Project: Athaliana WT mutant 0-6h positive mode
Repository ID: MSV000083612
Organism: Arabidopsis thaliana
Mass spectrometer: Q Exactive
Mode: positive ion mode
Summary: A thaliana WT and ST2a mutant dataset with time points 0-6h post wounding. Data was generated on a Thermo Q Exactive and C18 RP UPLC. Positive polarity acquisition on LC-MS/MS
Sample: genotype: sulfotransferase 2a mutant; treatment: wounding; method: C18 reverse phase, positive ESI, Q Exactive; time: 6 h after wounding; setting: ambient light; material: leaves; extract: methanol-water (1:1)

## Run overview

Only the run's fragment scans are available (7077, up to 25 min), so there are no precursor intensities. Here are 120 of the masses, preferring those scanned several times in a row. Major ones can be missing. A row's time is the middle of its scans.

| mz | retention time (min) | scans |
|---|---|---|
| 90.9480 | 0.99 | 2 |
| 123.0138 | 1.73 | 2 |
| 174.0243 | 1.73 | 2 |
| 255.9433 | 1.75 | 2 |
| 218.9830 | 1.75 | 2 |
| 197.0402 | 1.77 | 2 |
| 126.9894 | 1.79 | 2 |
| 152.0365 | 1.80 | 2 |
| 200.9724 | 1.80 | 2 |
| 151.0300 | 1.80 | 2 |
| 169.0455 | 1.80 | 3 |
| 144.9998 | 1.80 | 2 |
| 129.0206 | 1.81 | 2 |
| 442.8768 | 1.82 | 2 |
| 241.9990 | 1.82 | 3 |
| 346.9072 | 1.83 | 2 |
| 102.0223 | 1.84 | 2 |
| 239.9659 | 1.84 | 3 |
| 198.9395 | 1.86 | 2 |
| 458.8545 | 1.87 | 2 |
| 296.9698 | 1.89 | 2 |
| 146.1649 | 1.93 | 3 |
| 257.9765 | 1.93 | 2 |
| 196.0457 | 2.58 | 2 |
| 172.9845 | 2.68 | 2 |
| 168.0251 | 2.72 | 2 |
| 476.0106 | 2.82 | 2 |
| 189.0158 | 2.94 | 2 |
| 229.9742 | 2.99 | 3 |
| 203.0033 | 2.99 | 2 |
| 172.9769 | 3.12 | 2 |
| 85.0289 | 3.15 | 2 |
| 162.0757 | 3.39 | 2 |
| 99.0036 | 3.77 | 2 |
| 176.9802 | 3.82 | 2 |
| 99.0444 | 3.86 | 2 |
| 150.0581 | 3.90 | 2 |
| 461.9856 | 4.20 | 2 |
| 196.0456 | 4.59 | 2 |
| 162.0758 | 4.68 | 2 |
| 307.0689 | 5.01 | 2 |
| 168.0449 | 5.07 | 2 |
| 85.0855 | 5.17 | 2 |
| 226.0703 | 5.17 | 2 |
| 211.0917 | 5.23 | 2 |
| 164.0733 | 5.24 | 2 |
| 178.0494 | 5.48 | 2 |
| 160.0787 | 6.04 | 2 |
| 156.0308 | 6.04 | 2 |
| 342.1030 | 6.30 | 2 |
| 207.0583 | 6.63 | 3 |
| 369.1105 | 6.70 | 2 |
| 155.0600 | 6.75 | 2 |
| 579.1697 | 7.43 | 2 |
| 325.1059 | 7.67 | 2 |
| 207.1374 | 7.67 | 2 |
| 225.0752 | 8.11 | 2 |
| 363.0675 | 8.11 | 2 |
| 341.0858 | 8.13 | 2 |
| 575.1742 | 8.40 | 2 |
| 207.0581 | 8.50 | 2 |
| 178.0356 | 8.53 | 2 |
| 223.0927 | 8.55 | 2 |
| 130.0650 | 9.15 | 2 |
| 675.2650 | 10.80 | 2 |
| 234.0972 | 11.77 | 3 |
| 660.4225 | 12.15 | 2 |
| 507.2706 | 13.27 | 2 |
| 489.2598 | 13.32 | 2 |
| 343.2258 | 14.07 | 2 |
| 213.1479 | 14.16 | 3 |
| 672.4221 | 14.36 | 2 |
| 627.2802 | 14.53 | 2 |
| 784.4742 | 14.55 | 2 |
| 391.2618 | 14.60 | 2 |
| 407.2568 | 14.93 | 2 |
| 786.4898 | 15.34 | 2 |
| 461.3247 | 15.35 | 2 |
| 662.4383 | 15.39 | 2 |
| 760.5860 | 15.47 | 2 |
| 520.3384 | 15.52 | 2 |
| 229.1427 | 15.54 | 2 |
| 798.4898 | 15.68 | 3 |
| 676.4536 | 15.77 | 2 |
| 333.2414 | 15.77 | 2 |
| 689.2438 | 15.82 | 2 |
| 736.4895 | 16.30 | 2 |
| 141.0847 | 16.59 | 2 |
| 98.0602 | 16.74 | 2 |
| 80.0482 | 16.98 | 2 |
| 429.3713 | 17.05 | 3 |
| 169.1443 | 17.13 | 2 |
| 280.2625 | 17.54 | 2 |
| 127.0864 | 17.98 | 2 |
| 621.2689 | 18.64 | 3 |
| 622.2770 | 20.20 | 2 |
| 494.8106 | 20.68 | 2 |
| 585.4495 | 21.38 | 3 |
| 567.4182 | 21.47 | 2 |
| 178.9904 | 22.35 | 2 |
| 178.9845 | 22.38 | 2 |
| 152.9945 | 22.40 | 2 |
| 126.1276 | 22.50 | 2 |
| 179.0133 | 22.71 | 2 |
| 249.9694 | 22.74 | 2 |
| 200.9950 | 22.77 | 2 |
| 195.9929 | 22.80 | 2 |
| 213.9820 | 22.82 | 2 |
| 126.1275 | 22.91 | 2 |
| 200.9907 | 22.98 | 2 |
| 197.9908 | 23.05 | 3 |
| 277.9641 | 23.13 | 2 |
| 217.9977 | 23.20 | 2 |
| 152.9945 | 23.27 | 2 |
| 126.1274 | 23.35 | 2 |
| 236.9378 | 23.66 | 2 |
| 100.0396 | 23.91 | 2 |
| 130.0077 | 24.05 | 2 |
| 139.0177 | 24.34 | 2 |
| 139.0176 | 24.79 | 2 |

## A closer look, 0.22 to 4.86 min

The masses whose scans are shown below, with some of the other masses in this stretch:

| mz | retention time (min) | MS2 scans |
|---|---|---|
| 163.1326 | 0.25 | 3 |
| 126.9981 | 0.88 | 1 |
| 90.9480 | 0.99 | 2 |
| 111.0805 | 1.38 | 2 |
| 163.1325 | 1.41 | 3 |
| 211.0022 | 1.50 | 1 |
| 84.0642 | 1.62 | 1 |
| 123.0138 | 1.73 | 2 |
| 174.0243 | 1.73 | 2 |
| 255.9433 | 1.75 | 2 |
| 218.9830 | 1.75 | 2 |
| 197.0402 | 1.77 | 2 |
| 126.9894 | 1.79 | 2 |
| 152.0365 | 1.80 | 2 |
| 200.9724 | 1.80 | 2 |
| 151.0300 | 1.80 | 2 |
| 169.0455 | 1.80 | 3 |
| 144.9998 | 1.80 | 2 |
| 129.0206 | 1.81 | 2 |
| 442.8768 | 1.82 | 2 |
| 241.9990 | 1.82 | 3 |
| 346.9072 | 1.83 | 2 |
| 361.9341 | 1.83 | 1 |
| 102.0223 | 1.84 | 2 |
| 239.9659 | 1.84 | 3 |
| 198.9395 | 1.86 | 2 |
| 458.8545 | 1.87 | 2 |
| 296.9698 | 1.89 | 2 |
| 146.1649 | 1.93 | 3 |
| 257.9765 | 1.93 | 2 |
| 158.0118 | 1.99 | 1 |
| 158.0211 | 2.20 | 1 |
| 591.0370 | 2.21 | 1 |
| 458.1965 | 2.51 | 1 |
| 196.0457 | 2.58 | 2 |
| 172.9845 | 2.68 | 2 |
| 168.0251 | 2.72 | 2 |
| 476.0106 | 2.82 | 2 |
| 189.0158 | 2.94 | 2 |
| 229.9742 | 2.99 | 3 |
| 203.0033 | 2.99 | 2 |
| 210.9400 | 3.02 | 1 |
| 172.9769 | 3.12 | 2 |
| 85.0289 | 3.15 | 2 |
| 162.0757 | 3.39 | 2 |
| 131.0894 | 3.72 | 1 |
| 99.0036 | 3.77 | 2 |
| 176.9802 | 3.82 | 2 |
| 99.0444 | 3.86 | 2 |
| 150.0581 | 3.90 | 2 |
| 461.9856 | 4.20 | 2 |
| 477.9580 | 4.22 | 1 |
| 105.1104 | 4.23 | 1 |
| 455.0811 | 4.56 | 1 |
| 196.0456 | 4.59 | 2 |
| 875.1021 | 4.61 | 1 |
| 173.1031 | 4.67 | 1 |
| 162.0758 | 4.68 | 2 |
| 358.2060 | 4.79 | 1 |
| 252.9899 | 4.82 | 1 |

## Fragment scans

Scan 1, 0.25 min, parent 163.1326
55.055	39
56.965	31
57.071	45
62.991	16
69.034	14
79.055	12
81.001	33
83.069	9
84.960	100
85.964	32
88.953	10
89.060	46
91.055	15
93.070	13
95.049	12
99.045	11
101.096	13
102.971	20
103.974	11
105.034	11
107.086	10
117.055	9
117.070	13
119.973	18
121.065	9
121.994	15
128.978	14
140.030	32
Likely formula C8H18O3 ([M+H]+, ion C8H19O3+). Some main peaks are unassigned, so the spectrum may be mixed.

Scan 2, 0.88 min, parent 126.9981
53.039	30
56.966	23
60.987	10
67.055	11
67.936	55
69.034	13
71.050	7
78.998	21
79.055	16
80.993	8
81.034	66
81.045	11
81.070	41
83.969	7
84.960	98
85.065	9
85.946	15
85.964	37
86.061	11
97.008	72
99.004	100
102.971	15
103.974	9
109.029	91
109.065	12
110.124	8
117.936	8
Losses from the precursor: CO to 99.004.

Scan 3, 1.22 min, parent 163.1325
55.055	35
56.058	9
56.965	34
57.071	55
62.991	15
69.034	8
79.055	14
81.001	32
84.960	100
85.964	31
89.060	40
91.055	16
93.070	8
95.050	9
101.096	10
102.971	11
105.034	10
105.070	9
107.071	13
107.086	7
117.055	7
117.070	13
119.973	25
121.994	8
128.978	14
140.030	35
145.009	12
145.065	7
Losses from the precursor: C4H8 to 107.071. Fragments: 107.071 C4H11O3+, 101.096 C6H13O+, 89.060 C4H9O2+, 79.055 C6H7+, 57.071 C4H9+, 55.055 C4H7+. Likely formula C8H18O3 ([M+H]+, ion C8H19O3+). Some main peaks are unassigned, so the spectrum may be mixed.

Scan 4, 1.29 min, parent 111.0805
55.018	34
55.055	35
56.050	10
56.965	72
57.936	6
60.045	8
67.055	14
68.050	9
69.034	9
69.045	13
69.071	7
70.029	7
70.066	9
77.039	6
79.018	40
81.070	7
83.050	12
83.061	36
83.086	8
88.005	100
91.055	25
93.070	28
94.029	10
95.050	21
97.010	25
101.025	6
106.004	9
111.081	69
Losses from the precursor: H2O to 93.070, C2H4 to 83.050, C4H8 to 55.018. Likely formula C7H10O ([M+H]+, ion C7H11O+).

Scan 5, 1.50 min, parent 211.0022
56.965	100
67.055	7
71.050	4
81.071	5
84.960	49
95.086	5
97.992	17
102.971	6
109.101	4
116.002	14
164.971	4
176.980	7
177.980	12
Likely calcium adduct ion: CaC6H7N2O4+.

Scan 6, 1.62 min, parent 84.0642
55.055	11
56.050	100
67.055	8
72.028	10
Unknown.

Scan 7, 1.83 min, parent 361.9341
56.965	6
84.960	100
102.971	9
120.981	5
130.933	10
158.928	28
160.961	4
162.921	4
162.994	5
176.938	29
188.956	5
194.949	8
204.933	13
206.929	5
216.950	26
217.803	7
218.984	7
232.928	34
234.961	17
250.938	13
Reads as inorganic or metal-containing ion.

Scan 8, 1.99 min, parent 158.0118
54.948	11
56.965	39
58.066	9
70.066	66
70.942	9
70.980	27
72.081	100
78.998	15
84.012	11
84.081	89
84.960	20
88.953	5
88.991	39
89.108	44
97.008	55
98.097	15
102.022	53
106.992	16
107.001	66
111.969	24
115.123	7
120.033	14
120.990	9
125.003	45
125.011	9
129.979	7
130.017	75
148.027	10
Losses from the precursor: CO to 130.017, C2H2O3 to 84.012.

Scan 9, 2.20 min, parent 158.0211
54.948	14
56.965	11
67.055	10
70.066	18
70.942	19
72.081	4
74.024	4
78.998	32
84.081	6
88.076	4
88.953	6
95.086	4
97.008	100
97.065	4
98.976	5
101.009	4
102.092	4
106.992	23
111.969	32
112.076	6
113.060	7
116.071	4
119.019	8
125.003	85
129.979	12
Ion formula probably C4H9KNO3+. This ion alone may not settle the call. Some main peaks are unassigned, so the spectrum may be mixed.

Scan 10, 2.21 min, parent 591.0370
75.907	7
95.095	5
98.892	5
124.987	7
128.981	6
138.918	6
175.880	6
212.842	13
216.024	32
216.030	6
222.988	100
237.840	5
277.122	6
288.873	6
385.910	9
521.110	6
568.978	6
Reads as inorganic or metal-containing ion.

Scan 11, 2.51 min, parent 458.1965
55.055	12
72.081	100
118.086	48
By mass alone: 118.086 C5H12NO2+, 72.081 C4H10N+, 55.055 C4H7+. Ranked ion formulas (unconfirmed): C28H28NO5+ 0.36; C25H32NO5S+ 0.08.

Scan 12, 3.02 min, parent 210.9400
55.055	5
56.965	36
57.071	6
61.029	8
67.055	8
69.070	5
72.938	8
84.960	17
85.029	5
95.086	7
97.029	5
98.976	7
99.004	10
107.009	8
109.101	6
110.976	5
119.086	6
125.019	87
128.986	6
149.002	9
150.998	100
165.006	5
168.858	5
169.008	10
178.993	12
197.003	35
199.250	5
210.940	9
Unknown.

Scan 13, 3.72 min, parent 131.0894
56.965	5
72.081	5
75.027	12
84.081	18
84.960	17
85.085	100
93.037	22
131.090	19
Losses from the precursor: CH2O2 to 85.085, C4H8 to 75.027. Ion formula probably C6H12NO2+. What was isolated is the M+1 isotope of that ion.

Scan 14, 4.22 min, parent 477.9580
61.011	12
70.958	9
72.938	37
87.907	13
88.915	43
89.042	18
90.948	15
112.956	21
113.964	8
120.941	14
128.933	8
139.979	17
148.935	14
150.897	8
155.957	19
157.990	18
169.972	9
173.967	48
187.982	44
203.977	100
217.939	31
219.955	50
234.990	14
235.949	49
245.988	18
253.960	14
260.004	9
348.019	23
Reads as inorganic or metal-containing ion.

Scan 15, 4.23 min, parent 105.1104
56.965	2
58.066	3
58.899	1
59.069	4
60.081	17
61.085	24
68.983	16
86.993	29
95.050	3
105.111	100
Losses from the precursor: C2H6O to 59.069.

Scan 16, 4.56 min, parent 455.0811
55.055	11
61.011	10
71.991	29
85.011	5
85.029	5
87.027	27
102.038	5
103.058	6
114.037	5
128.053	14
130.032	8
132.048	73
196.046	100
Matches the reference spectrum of Glucoraphanin. Formula C12H23NO10S3, ion [M+NH4]+, structure CS(=O)CCCCC(=NOS(=O)(=O)O)SC1OC(CO)C(O)C(O)C1O.

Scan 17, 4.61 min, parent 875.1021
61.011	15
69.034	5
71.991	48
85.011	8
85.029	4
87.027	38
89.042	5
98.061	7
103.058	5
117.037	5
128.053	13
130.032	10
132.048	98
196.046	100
Elutes with scan 16, and the two masses fit one molecule, C12H23NO10S3, as [M+NH4]+ there and [2M+H]+ here. Going by this scan only: By mass alone: 98.061 C5H8NO+, 69.034 C4H5O+.

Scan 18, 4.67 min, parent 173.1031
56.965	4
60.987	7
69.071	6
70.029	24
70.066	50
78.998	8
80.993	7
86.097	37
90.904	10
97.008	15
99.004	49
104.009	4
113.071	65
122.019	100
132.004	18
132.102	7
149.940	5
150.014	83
Likely formula C6H12N4O2 ([M+H]+, ion C6H13N4O2+). Some main peaks are unassigned, so the spectrum may be mixed.

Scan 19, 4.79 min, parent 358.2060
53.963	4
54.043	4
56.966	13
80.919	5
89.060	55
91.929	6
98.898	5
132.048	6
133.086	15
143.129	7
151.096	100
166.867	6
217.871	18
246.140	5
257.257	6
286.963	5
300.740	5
By mass alone: 143.129 C6H15N4+, 89.060 C4H9O2+. Ranked ion formulas (unconfirmed): C14H32NO9+ 0.13.

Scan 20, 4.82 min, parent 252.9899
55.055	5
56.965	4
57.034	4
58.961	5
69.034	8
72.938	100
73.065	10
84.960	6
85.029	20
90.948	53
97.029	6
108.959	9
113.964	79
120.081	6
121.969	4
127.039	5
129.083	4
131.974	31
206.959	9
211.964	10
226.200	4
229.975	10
Reads as inorganic or metal-containing ion.

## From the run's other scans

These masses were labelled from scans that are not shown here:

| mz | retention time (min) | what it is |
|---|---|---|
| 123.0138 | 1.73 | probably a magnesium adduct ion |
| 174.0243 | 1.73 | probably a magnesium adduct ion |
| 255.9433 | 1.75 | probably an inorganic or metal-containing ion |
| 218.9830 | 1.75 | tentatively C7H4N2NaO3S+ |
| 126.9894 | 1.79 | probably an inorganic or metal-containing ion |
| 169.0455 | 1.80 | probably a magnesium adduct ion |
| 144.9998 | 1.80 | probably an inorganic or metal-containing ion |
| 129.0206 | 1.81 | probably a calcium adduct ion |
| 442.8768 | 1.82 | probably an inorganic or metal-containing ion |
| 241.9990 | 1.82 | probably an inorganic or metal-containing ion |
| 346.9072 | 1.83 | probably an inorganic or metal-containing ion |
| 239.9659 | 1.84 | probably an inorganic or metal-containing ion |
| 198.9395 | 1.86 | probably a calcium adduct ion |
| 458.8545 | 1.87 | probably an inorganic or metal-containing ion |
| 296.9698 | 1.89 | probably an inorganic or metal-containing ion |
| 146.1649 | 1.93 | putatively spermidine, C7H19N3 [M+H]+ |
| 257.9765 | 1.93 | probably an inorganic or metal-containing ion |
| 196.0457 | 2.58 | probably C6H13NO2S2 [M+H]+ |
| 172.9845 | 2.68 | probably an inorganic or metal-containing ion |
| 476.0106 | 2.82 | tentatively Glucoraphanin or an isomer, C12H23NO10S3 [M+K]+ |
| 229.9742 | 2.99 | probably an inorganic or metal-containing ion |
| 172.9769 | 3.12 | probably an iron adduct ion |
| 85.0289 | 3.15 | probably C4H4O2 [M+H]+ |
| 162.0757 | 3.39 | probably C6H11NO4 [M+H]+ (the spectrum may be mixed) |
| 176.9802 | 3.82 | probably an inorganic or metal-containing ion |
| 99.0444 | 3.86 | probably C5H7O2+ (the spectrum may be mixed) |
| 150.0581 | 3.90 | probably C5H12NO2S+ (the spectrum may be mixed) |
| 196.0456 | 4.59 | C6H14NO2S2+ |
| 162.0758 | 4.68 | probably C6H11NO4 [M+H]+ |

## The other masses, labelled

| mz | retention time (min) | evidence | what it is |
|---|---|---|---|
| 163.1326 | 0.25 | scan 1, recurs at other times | probably C8H18O3 [M+H]+ (the spectrum may be mixed) (perhaps background, or a peak's tail) |
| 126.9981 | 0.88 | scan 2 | not assigned |
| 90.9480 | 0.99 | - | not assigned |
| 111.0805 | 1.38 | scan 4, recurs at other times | probably C7H10O [M+H]+ (perhaps background, or a peak's tail) |
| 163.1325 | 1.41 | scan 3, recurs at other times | probably C8H18O3 [M+H]+ (the spectrum may be mixed) (perhaps background, or a peak's tail) |
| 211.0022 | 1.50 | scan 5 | probably a calcium adduct ion |
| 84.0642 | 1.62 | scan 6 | not assigned |
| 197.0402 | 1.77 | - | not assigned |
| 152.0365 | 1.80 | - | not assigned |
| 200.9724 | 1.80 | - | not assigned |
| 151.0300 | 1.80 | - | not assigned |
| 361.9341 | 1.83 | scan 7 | probably an inorganic or metal-containing ion |
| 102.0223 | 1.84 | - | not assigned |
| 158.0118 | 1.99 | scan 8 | not assigned |
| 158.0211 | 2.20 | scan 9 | tentatively C4H9KNO3+ (the spectrum may be mixed) |
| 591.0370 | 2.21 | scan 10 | probably an inorganic or metal-containing ion |
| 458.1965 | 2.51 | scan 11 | not assigned |
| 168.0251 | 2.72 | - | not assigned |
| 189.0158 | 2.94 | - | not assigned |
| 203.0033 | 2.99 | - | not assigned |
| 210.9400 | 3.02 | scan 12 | not assigned |
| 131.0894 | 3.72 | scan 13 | perhaps an isotope peak of C6H12NO2+ |
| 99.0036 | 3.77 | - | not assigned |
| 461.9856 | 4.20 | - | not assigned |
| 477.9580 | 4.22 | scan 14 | probably an inorganic or metal-containing ion |
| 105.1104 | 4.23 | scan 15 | not assigned |
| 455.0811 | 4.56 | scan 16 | putatively Glucoraphanin, C12H23NO10S3 [M+NH4]+ |
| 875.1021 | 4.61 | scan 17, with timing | probably [2M+H]+ of the molecule that gives 455.0811 (putatively Glucoraphanin) |
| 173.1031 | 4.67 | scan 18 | probably C6H12N4O2 [M+H]+ (the spectrum may be mixed) |
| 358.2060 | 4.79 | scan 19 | not assigned |
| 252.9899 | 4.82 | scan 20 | probably an inorganic or metal-containing ion |

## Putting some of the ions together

- At 4.56 min, 2 masses probably come from one molecule, putatively Glucoraphanin (C12H23NO10S3): 455.0811 [M+NH4]+ and 875.1021 [2M+H]+.